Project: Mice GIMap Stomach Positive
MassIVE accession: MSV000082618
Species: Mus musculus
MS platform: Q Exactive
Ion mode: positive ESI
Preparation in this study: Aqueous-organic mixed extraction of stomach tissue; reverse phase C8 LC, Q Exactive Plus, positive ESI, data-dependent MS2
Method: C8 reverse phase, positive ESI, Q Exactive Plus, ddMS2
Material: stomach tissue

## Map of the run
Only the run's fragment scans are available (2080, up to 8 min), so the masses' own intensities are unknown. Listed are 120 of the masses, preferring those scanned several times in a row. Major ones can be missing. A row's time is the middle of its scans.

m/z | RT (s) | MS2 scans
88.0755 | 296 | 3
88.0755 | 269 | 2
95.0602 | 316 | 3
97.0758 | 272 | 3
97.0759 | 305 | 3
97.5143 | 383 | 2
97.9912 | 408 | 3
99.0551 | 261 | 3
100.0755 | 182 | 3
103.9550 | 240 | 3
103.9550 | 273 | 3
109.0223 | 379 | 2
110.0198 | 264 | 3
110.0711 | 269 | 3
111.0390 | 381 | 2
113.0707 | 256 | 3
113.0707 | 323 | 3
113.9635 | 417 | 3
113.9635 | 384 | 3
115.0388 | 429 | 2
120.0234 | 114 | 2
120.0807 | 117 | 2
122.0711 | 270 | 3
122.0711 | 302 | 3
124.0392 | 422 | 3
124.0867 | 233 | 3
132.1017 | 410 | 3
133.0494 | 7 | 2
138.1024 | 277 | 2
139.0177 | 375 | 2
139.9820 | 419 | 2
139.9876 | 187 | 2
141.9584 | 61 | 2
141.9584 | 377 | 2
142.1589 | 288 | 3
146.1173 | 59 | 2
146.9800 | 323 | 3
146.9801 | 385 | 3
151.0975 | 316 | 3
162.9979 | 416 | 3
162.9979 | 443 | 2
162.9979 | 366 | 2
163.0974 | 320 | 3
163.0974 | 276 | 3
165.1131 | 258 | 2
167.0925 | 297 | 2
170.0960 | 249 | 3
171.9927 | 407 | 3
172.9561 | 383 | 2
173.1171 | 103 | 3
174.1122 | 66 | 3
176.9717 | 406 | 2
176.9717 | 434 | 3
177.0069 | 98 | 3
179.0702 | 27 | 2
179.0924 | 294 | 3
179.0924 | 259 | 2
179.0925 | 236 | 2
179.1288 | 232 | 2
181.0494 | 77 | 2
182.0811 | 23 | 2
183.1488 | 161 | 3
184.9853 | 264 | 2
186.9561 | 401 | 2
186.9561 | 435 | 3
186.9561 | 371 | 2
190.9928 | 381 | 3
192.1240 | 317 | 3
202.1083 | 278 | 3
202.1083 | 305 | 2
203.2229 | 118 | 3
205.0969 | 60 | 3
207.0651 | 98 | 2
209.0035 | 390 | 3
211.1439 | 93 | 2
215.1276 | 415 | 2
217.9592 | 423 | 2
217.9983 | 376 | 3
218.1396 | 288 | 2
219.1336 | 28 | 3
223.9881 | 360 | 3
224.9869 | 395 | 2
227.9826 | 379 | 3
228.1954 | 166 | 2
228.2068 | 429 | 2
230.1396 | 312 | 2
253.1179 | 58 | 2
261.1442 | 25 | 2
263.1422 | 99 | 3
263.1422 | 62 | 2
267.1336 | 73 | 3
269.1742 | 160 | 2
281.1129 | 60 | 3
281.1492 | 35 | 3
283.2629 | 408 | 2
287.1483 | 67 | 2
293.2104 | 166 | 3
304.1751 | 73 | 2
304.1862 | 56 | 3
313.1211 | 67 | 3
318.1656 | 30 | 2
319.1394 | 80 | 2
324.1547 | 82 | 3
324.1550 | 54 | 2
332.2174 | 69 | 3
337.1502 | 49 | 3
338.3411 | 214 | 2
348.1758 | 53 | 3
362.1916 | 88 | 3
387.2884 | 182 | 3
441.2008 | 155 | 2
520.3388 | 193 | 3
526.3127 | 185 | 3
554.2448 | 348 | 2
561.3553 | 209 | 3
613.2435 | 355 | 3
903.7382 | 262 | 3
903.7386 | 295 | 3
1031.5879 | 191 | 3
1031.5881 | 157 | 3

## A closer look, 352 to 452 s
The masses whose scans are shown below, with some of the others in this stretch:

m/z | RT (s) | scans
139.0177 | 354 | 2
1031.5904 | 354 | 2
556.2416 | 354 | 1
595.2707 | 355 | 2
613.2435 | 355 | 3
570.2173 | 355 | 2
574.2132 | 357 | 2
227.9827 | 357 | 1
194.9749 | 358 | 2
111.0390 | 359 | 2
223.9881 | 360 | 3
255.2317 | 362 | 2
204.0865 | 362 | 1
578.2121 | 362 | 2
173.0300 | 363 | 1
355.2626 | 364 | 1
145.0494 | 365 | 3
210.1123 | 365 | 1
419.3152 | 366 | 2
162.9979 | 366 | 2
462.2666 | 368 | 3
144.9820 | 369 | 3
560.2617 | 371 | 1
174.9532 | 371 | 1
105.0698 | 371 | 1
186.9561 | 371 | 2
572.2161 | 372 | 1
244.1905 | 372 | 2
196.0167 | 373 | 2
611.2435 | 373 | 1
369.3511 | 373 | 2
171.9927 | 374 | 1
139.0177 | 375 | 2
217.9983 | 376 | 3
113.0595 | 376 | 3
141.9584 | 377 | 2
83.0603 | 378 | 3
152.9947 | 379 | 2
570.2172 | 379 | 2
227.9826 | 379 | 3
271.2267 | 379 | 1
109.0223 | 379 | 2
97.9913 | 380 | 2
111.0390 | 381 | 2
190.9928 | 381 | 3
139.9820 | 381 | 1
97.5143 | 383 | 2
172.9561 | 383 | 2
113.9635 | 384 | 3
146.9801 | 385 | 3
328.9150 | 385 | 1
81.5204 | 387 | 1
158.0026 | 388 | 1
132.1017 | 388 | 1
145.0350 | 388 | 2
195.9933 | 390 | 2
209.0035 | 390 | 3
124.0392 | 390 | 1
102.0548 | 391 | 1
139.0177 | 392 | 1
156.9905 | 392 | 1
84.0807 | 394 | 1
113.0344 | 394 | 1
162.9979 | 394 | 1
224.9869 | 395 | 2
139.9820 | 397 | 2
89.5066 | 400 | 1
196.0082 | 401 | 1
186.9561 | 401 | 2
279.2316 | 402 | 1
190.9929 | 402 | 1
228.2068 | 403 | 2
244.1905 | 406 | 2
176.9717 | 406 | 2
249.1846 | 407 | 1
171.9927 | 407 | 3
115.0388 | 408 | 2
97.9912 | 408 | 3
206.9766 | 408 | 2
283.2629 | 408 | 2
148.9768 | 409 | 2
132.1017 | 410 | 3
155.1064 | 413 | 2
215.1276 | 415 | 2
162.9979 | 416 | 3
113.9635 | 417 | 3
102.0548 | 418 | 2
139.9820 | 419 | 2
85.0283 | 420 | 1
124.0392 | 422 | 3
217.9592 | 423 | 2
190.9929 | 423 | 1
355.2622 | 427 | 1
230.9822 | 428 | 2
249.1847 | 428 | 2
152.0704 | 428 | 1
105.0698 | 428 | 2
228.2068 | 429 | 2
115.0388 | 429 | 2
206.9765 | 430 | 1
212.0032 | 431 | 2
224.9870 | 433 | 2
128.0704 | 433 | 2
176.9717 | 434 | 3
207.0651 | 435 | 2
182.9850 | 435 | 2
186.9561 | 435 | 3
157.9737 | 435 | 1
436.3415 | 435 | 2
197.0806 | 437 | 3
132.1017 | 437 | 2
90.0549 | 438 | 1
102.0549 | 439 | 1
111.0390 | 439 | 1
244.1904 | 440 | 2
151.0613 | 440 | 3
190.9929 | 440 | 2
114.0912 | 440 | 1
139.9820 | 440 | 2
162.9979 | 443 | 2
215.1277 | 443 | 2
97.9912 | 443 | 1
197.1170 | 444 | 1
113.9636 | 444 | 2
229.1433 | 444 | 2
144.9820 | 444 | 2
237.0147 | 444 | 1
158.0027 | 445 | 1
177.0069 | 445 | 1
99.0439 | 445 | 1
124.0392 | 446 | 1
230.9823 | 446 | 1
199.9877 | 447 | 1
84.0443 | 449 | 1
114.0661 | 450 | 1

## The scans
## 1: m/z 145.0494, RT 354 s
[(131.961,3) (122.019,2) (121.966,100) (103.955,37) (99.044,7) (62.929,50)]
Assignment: Ion formula probably C6H9O4+. A better scan would help confirm this. Much of the strong signal is not assigned to this ion.

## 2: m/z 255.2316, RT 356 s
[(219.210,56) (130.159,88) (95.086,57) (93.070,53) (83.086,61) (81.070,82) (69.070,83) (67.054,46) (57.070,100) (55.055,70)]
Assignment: Ion formula C16H31O2+; adduct and structure open. Class: Fatty Acyls.
Annotated peaks: m/z 55.055 C4H7+ | m/z 57.070 C4H9+ | m/z 67.054 C5H7+ | m/z 69.070 C5H9+ | m/z 81.070 C6H9+ | m/z 83.086 C6H11+ | m/z 93.070 C7H9+ | m/z 95.086 C7H11+ | m/z 219.210 C16H27+ (2 H2O lost)

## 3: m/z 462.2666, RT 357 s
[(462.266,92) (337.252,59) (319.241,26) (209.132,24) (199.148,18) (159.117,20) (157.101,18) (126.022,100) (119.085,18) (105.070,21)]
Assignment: Level 3: related to the [M+H-2H2O]+ ion of Taurocholic acid, CC(CCC(=O)NCCS(=O)(=O)O)C1CCC2C3C(O)CC4CC(O)CCC4(C)C3CC(O)C12C, with -H2O (-18.0106 Da). 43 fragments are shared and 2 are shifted. Ion formula C26H40NO4S+.
Annotated peaks: m/z 105.070 C8H9+ | m/z 119.085 C9H11+ | m/z 126.022 C2H8NO3S+ | m/z 157.101 C12H13+ | m/z 159.117 C12H15+ | m/z 199.148 C15H19+ | m/z 209.132 C16H17+ | m/z 319.241 C24H31+ | m/z 337.252 C24H33O+ | m/z 462.266 C26H40NO4S+ (precursor)

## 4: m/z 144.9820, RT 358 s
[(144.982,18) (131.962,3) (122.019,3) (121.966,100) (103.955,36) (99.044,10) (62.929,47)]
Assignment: Likely inorganic or metal-containing ion.

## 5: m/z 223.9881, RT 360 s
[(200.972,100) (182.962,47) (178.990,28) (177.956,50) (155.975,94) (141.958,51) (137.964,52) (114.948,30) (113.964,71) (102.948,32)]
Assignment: Likely inorganic or metal-containing ion.

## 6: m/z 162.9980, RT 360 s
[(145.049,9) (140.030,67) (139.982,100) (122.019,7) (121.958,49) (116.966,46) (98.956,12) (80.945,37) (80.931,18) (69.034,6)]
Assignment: Likely inorganic or metal-containing ion. A better scan would help confirm this.

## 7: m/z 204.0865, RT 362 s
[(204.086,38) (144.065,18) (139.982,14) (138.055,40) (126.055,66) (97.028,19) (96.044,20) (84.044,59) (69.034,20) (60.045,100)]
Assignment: Ion formula C8H14NO5+; adduct and structure open. Class: Organooxygen compounds.
Annotated peaks: m/z 60.045 C2H6NO+ | m/z 69.034 C4H5O+ | m/z 84.044 C4H6NO+ | m/z 96.044 C5H6NO+ | m/z 97.028 C5H5O2+ | m/z 126.055 C6H8NO2+ (C2H6O3 lost) | m/z 138.055 C7H8NO2+ | m/z 144.065 C6H10NO3+ (C2H4O2 lost) | m/z 204.086 C8H14NO5+ (precursor)

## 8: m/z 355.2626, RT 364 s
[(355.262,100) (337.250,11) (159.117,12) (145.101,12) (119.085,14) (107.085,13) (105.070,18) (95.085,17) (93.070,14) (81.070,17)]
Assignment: Ion formula C24H35O2+; adduct and structure open.
Annotated peaks: m/z 81.070 C6H9+ | m/z 93.070 C7H9+ | m/z 95.085 C7H11+ | m/z 105.070 C8H9+ | m/z 107.085 C8H11+ | m/z 119.085 C9H11+ | m/z 145.101 C11H13+ | m/z 159.117 C12H15+ | m/z 355.262 C24H35O2+ (precursor)

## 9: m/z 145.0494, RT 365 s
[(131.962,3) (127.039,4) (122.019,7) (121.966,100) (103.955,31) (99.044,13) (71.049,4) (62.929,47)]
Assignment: Ion formula C6H9O4+; adduct and structure open. Much of the strong signal is not assigned to this ion.

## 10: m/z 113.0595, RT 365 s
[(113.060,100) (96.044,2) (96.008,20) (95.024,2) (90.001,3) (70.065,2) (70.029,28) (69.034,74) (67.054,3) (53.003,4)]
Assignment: Ion formula C6H9O2+; adduct and structure open. Class: Carboxylic acids and derivatives.
Chance of each structure for C6H10O3 [M+H-H2O]+: (Hydroxyethyl)methacrylate, C=C(C)C(=O)OCCO: 49% | none of these: 51%
Annotated peaks: m/z 53.003 C3HO+ (C3H8O lost) | m/z 69.034 C4H5O+ (C2H4O lost) | m/z 113.060 C6H9O2+ (precursor)

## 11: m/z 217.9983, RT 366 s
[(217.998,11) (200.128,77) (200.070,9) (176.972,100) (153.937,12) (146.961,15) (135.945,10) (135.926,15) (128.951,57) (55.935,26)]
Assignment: Probably not a sample metabolite as such: iron adduct ion, FeC5H10N2O4+.

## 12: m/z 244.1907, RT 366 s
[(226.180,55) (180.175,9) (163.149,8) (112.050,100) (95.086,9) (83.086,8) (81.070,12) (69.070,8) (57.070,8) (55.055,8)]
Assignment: C13H26NO3+; most likely C13H25NO3 as [M+H]+. No structure assigned.

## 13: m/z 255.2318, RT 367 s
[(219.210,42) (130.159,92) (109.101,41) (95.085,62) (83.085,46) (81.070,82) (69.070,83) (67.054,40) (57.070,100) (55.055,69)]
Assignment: Ion formula C16H31O2+; adduct and structure open.
Annotated peaks: m/z 55.055 C4H7+ | m/z 57.070 C4H9+ | m/z 67.054 C5H7+ | m/z 69.070 C5H9+ | m/z 81.070 C6H9+ | m/z 83.085 C6H11+ | m/z 95.085 C7H11+ | m/z 109.101 C8H13+ | m/z 219.210 C16H27+ (2 H2O lost)

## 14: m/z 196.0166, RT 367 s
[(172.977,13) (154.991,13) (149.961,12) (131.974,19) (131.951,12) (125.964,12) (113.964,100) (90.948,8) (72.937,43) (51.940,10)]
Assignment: Likely inorganic or metal-containing ion.

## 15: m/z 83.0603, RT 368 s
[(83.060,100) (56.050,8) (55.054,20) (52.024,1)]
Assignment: C4H7N2+; most likely C4H6N2 as [M+H]+. No structure assigned.

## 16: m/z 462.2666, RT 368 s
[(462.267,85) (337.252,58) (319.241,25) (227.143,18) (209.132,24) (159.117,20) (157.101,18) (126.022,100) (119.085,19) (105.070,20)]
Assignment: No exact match. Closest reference: Taurocholic acid, CC(CCC(=O)NCCS(=O)(=O)O)C1CCC2C3C(O)CC4CC(O)CCC4(C)C3CC(O)C12C ([M+H-2H2O]+ 480.2778), shifted by -18.0106 (-H2O). 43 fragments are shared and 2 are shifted. That gives C26H40NO4S+.
Annotated peaks: m/z 105.070 C8H9+ | m/z 119.085 C9H11+ | m/z 126.022 C2H8NO3S+ | m/z 157.101 C12H13+ | m/z 159.117 C12H15+ | m/z 209.132 C16H17+ | m/z 319.241 C24H31+ | m/z 337.252 C24H33O+ | m/z 462.267 C26H40NO4S+ (precursor)

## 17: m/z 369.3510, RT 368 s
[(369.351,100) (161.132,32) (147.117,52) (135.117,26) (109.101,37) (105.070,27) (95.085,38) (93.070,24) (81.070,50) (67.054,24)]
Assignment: Ion formula C27H45+; adduct and structure open.
Annotated peaks: m/z 67.054 C5H7+ | m/z 81.070 C6H9+ | m/z 93.070 C7H9+ | m/z 95.085 C7H11+ | m/z 105.070 C8H9+ | m/z 109.101 C8H13+ | m/z 135.117 C10H15+ | m/z 147.117 C11H15+ | m/z 161.132 C12H17+ | m/z 369.351 C27H45+ (precursor)

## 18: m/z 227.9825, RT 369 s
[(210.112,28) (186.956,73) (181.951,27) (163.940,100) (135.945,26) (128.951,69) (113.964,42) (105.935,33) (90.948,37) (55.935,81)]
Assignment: Likely inorganic or metal-containing ion.

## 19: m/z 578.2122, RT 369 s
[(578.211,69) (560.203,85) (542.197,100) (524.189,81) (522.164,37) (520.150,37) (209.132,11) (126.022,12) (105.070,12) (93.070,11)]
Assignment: Mass differences fit H2O to 560.203. By mass alone: 105.070 C8H9+, 93.070 C7H9+. Formula: undetermined. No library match.

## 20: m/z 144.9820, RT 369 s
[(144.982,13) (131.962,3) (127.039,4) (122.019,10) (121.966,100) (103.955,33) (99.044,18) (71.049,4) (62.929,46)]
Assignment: Likely inorganic or metal-containing ion. A better scan would help confirm this.

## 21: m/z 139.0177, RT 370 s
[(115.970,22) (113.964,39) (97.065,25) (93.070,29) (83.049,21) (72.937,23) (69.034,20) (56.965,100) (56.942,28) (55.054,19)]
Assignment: Likely inorganic or metal-containing ion. A better scan would help confirm this.

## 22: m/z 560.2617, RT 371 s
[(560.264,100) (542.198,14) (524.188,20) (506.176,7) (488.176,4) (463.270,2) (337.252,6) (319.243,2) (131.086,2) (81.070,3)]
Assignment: By mass alone: 131.086 C10H11+, 81.070 C6H9+. Formula: undetermined. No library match.

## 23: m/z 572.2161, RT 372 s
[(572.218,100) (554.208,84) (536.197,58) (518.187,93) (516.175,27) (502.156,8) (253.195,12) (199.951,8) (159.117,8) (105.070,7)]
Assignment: Mass differences fit 2 H2O to 536.197. By mass alone: 159.117 C12H15+, 105.070 C8H9+. Formula: undetermined. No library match.

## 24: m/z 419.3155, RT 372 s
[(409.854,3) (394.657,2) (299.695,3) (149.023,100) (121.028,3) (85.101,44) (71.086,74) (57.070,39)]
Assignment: C26H43O4+; most likely C26H42O4 as [M+H]+. No structure assigned. Class: Benzene and substituted derivatives.
Annotated peaks: m/z 57.070 C4H9+ | m/z 71.086 C5H11+ | m/z 85.101 C6H13+ | m/z 149.023 C8H5O3+

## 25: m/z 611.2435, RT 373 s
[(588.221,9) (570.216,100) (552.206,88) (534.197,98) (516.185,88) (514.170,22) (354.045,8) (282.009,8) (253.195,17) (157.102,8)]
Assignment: Formula candidates: C28H39N2O13+ 0.49. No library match.

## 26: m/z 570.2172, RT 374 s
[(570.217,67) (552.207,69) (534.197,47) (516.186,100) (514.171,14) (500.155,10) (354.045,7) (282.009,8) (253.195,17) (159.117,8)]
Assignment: Level 4: C26H36NO13+.
Annotated peaks: m/z 159.117 C12H15+ | m/z 253.195 C19H25+ | m/z 282.009 C7H8NO11+ | m/z 354.045 C14H12NO10+ | m/z 500.155 C25H26NO10+ | m/z 516.186 C26H30NO10+ (3 H2O lost) | m/z 534.197 C26H32NO11+ (2 H2O lost) | m/z 552.207 C26H34NO12+ (H2O lost) | m/z 570.217 C26H36NO13+ (precursor)

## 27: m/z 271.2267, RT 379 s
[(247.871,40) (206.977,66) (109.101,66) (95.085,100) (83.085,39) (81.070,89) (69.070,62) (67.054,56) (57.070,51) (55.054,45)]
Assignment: Ion formula C16H31O3+; adduct and structure open.
Annotated peaks: m/z 55.054 C4H7+ | m/z 57.070 C4H9+ | m/z 67.054 C5H7+ | m/z 69.070 C5H9+ | m/z 81.070 C6H9+ | m/z 83.085 C6H11+ | m/z 95.085 C7H11+ | m/z 109.101 C8H13+

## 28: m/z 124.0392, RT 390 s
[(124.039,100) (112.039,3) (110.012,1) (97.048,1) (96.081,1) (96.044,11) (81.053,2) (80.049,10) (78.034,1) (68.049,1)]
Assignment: Ion formula C6H6NO2+; adduct and structure open. Class: Pyridines and derivatives.
Annotated peaks: m/z 68.049 C4H6N+ (C2O2 lost) | m/z 78.034 C5H4N+ (CH2O2 lost) | m/z 80.049 C5H6N+ (CO2 lost) | m/z 96.044 C5H6NO+ (CO lost) | m/z 124.039 C6H6NO2+ (precursor)

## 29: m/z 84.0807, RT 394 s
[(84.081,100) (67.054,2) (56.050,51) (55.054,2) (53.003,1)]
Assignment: Ion formula C5H10N+; adduct and structure open.
Chance of each structure: Prolinol, OCC1CCCN1 as [M+H-H2O]+: 21% | piperidin-3-ol, OC1CCCNC1 as [M+H-H2O]+: 10% | Tetrahydropyridine, C1=CNCCC1 as [M+H]+: 5% | none of these: 64%
Annotated peaks: m/z 56.050 C3H6N+ (C2H4 lost) | m/z 84.081 C5H10N+ (precursor)

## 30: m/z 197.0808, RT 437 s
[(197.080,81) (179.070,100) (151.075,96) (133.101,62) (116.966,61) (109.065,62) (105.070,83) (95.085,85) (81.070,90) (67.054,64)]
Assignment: Mass differences fit H2O to 179.070, CH2O2 to 151.075. By mass alone: 109.065 C7H9O+, 105.070 C8H9+, 95.085 C7H11+, 81.070 C6H9+, 67.054 C5H7+. Formula: undetermined. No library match.

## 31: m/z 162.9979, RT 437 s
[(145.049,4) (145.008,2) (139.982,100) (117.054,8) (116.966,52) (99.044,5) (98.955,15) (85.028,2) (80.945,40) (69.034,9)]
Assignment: Likely inorganic or metal-containing ion. A better scan would help confirm this.

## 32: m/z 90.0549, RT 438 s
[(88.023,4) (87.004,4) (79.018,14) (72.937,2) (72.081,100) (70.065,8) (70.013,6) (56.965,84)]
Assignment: Ion formula C3H8NO2+; adduct and structure open. Much of the strong signal is not assigned to this ion.

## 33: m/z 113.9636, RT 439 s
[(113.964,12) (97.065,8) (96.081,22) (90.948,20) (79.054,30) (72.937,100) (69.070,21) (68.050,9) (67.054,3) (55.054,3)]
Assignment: Probably not a sample metabolite as such: iron adduct ion, FeC2H4NO+.

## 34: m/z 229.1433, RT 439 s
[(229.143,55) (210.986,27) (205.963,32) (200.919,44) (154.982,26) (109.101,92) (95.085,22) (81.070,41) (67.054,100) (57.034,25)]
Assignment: By mass alone: 109.101 C8H13+, 95.085 C7H11+, 81.070 C6H9+, 67.054 C5H7+, 57.034 C3H5O+. Formula: undetermined. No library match.

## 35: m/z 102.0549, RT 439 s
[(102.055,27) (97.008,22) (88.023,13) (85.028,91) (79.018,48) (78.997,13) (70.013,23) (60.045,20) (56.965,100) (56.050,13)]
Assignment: Ion formula probably C4H8NO2+. Much of the strong signal is not assigned to this ion.

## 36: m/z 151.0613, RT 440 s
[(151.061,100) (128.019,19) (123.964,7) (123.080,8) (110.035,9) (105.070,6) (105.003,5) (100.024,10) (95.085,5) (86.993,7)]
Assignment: Ion formula C6H7N4O+; adduct and structure open.

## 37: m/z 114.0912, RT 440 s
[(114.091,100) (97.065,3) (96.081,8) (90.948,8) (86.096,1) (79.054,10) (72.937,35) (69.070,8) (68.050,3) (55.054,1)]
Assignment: C6H12NO+; most likely C6H11NO as [M+H]+. No structure assigned.

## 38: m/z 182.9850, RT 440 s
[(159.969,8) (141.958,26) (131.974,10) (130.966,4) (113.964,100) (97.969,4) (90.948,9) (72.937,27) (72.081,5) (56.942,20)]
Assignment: Likely inorganic or metal-containing ion.

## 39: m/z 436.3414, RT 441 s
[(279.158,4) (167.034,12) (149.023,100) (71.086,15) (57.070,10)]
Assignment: C26H46NO4+; most likely C26H42O4 as [M+NH4]+. No structure assigned.
Chance of each structure for C26H42O4 [M+NH4]+: Dinonyl phthalate, CCCCCCCCCOC(=O)c1ccccc1C(=O)OCCCCCCCCC: 11% | Octyl decyl phthalate, CCCCCCCCCCOC(=O)c1ccccc1C(=O)OCCCCCCCC: 5% | 1-O-heptyl 2-O-undecyl benzene-1,2-dicarboxylate, CCCCCCCCCCCOC(=O)c1ccccc1C(=O)OCCCCCCC: 4% | bis(2-ethylheptyl) benzene-1,2-dicarboxylate, CCCCCC(CC)COC(=O)c1ccccc1C(=O)OCC(CC)CCCCC: 3% | none of these: 77%
Annotated peaks: m/z 57.070 C4H9+ | m/z 71.086 C5H11+ | m/z 149.023 C8H5O3+ | m/z 167.034 C8H7O4+

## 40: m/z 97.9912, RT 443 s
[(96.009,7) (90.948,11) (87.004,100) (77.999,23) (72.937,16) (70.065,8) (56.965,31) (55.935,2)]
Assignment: Probably not a sample metabolite as such: magnesium adduct ion, MgC2H4NS+.

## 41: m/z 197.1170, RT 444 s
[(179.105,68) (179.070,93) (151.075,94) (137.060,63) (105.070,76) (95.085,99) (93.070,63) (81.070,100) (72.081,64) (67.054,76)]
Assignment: Mass differences fit H2O to 179.105, C2H6O to 151.075. By mass alone: 151.075 C9H11O2+, 137.060 C8H9O2+, 105.070 C8H9+, 95.085 C7H11+, 93.070 C7H9+, 81.070 C6H9+, 72.081 C4H10N+, 67.054 C5H7+. Formula: undetermined. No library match.

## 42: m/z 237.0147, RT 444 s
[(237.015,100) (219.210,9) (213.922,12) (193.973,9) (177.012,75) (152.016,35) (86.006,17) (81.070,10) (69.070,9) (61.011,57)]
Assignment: [M+H]+ of C10H8N2OS2; best candidate, uncertain: 2-(4,5-dihydro-1,3-thiazol-2-yl)-1,3-benzothiazol-6-ol, Oc1ccc2nc(C3=NCCS3)sc2c1.
Chance of each structure for C10H8N2OS2 [M+H]+: 2-(4,5-dihydro-1,3-thiazol-2-yl)-1,3-benzothiazol-6-ol, Oc1ccc2nc(C3=NCCS3)sc2c1: 52% | 2-(4,5-dihydro-1,3-thiazol-2-yl)-1,2-benzothiazol-3-one, O=c1c2ccccc2sn1C1=NCCS1: 4% | 2-(4,5-dihydro-1,3-thiazol-2-yl)-1,3-benzothiazol-4-ol, Oc1cccc2sc(C3=NCCS3)nc12: 4% | none of these: 40%
Annotated peaks: m/z 61.011 C2H5S+ | m/z 86.006 C3H4NS+ | m/z 152.016 C7H6NOS+ (C3H3NS lost) | m/z 177.012 C8H5N2OS+ (C2H4S lost) | m/z 237.015 C10H9N2OS2+ (precursor)

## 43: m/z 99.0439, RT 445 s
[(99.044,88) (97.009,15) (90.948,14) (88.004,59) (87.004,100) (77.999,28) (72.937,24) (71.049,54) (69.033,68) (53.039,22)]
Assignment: Ion formula probably C5H7O2+.

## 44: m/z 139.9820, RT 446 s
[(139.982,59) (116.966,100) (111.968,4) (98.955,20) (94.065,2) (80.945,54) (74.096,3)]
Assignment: Likely inorganic or metal-containing ion.

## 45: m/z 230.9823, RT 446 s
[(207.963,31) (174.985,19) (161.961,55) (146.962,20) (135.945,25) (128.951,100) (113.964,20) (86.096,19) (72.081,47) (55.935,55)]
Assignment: Likely inorganic or metal-containing ion.

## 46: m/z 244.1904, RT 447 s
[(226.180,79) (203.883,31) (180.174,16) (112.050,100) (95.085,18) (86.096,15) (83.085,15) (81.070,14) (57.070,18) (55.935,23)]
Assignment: C13H26NO3+; most likely C13H25NO3 as [M+H]+. No structure assigned.
Annotated peaks: m/z 57.070 C4H9+ | m/z 81.070 C6H9+ | m/z 83.085 C6H11+ | m/z 86.096 C5H12N+ | m/z 95.085 C7H11+ | m/z 180.174 C12H22N+ (CH2O2 + H2O lost) | m/z 226.180 C13H24NO2+ (H2O lost)

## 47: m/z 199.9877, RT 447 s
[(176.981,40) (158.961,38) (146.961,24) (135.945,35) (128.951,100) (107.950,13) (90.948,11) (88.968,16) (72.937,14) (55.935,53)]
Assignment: Likely inorganic or metal-containing ion.

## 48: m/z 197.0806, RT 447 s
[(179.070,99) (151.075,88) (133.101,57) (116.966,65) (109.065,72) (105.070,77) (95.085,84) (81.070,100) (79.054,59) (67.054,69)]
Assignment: Mass differences fit H2O to 179.070, CH2O2 to 151.075. By mass alone: 151.075 C9H11O2+, 109.065 C7H9O+, 105.070 C8H9+, 95.085 C7H11+, 81.070 C6H9+, 79.054 C6H7+, 67.054 C5H7+. Formula: undetermined. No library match.

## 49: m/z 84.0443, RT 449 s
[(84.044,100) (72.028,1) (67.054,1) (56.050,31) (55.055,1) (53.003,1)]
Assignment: C4H6NO+; most likely C4H5NO as [M+H]+. No structure assigned.
Annotated peaks: m/z 56.050 C3H6N+ (CO lost) | m/z 84.044 C4H6NO+ (precursor)

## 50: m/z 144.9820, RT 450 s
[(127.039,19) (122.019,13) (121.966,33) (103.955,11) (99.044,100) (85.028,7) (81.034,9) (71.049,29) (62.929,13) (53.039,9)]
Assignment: Formula: undetermined. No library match.

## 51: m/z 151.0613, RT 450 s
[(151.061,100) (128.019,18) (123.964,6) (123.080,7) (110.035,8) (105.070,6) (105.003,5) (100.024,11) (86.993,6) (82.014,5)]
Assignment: Ion formula C6H7N4O+; adduct and structure open.

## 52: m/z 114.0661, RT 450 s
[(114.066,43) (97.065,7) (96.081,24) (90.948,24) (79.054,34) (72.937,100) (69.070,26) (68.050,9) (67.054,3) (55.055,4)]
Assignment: Ion formula C4H8N3O+; adduct and structure open.

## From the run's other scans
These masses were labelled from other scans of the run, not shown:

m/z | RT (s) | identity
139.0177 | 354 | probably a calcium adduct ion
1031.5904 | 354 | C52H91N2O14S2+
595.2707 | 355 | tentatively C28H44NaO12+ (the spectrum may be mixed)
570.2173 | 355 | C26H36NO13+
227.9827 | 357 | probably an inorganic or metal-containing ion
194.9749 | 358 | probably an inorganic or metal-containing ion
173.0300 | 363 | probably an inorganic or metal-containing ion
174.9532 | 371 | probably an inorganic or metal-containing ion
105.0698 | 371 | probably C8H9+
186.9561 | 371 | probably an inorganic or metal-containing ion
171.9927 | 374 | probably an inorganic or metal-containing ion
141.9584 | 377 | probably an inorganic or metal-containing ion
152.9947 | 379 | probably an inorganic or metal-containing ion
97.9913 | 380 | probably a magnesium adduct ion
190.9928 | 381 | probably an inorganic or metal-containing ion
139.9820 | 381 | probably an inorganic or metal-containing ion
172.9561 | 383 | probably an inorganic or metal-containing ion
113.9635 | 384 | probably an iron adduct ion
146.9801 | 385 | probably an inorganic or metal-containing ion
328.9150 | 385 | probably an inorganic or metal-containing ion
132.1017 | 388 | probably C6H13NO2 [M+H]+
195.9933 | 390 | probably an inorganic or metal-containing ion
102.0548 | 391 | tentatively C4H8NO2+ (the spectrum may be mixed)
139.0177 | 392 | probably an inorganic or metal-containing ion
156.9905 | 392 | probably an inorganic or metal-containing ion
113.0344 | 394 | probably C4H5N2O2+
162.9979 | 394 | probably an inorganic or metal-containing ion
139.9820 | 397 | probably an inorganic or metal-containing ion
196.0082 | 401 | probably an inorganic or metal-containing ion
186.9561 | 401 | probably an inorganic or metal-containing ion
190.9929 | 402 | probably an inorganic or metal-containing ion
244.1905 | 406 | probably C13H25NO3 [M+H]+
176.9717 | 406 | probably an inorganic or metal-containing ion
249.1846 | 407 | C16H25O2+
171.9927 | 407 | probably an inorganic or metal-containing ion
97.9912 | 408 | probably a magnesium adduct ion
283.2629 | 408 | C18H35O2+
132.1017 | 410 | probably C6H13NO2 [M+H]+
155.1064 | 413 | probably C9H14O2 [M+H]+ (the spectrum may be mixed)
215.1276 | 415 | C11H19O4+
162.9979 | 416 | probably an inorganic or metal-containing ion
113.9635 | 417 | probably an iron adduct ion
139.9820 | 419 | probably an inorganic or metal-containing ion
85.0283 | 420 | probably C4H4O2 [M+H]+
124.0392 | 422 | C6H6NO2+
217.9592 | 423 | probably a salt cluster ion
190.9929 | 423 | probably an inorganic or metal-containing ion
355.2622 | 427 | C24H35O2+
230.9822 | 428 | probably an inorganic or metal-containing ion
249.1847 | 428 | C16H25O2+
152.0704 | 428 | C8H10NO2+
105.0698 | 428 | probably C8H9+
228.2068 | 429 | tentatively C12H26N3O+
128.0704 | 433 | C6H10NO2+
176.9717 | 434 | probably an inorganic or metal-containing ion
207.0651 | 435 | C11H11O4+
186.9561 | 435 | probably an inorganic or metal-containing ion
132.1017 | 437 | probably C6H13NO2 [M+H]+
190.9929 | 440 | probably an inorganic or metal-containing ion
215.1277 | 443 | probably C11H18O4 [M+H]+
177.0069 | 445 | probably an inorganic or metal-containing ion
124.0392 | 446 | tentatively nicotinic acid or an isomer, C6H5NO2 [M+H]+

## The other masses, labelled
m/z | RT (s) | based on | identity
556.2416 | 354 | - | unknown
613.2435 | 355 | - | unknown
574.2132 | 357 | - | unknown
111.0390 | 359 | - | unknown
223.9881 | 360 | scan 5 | probably an inorganic or metal-containing ion
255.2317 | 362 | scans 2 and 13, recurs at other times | C16H31O2+ (perhaps background, or a peak's tail)
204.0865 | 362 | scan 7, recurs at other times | C8H14NO5+ (perhaps background, or a peak's tail)
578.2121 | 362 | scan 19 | unknown
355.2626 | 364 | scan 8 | C24H35O2+
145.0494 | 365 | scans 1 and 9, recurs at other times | tentatively C6H9O4+ (the spectrum may be mixed) (perhaps background, or a peak's tail)
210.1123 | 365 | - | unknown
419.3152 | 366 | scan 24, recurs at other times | probably C26H42O4 [M+H]+ (perhaps background, or a peak's tail)
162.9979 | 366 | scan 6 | probably an inorganic or metal-containing ion
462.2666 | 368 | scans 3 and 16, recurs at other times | C26H40NO4S+ (perhaps background, or a peak's tail)
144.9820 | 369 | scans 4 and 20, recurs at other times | probably an inorganic or metal-containing ion (perhaps background, or a peak's tail)
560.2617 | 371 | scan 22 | unknown
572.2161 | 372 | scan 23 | unknown
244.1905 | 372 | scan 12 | probably C13H25NO3 [M+H]+
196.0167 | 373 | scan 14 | probably an inorganic or metal-containing ion
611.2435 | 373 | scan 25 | unknown
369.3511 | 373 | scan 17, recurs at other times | C27H45+ (perhaps background, or a peak's tail)
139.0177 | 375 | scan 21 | probably an inorganic or metal-containing ion
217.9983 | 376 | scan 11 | probably an iron adduct ion
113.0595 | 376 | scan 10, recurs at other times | C6H9O2+ (perhaps background, or a peak's tail)
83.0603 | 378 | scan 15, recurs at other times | probably C4H6N2 [M+H]+ (perhaps background, or a peak's tail)
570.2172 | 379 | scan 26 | C26H36NO13+
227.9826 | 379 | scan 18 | probably an inorganic or metal-containing ion
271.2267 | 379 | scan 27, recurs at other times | C16H31O3+ (perhaps background, or a peak's tail)
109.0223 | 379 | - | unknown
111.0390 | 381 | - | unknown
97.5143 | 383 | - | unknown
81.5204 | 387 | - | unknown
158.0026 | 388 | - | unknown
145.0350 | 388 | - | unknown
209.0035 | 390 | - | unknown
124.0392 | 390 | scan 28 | C6H6NO2+
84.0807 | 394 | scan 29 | C5H10N+
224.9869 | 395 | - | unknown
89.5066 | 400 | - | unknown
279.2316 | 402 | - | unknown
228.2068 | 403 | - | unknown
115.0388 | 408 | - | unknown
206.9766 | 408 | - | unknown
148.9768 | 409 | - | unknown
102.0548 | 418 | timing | probably [M+NH4]+ of the molecule that gives 85.0283 (C4H4O2)
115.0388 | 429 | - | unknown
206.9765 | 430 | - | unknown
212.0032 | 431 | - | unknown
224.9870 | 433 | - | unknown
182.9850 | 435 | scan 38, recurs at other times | probably an inorganic or metal-containing ion (perhaps background, or a peak's tail)
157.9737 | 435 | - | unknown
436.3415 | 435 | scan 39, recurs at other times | probably C26H42O4 [M+NH4]+ (perhaps background, or a peak's tail)
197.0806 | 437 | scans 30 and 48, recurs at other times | unknown (perhaps background, or a peak's tail)
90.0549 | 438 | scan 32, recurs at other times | probably C3H8NO2+ (the spectrum may be mixed) (perhaps background, or a peak's tail)
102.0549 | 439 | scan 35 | tentatively C4H8NO2+ (the spectrum may be mixed)
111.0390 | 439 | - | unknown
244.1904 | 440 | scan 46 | probably C13H25NO3 [M+H]+
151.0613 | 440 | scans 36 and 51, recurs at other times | probably C6H7N4O+ (perhaps background, or a peak's tail)
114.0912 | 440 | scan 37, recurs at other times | probably C6H11NO [M+H]+ (perhaps background, or a peak's tail)
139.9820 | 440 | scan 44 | probably an inorganic or metal-containing ion
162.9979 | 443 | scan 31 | probably an inorganic or metal-containing ion
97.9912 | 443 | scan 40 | probably a magnesium adduct ion
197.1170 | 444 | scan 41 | unknown
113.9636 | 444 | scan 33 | probably an iron adduct ion
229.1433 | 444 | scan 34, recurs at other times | unknown (perhaps background, or a peak's tail)
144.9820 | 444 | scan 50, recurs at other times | unknown (perhaps background, or a peak's tail)
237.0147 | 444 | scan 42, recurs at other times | tentatively 2-(4,5-dihydro-1,3-thiazol-2-yl)-1,3-benzothiazol-6-ol, C10H8N2OS2 [M+H]+ (perhaps background, or a peak's tail)
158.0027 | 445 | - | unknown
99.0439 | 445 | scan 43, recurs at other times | tentatively C5H7O2+ (perhaps background, or a peak's tail)
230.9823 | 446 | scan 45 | probably an inorganic or metal-containing ion
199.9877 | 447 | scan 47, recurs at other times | probably an inorganic or metal-containing ion (perhaps background, or a peak's tail)
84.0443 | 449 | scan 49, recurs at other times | probably C4H5NO [M+H]+ (perhaps background, or a peak's tail)
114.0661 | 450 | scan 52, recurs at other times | probably C4H8N3O+ (perhaps background, or a peak's tail)

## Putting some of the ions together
- At 420 s, 2 masses probably come from one molecule, C4H4O2: 85.0283 [M+H]+ and 102.0548 [M+NH4]+.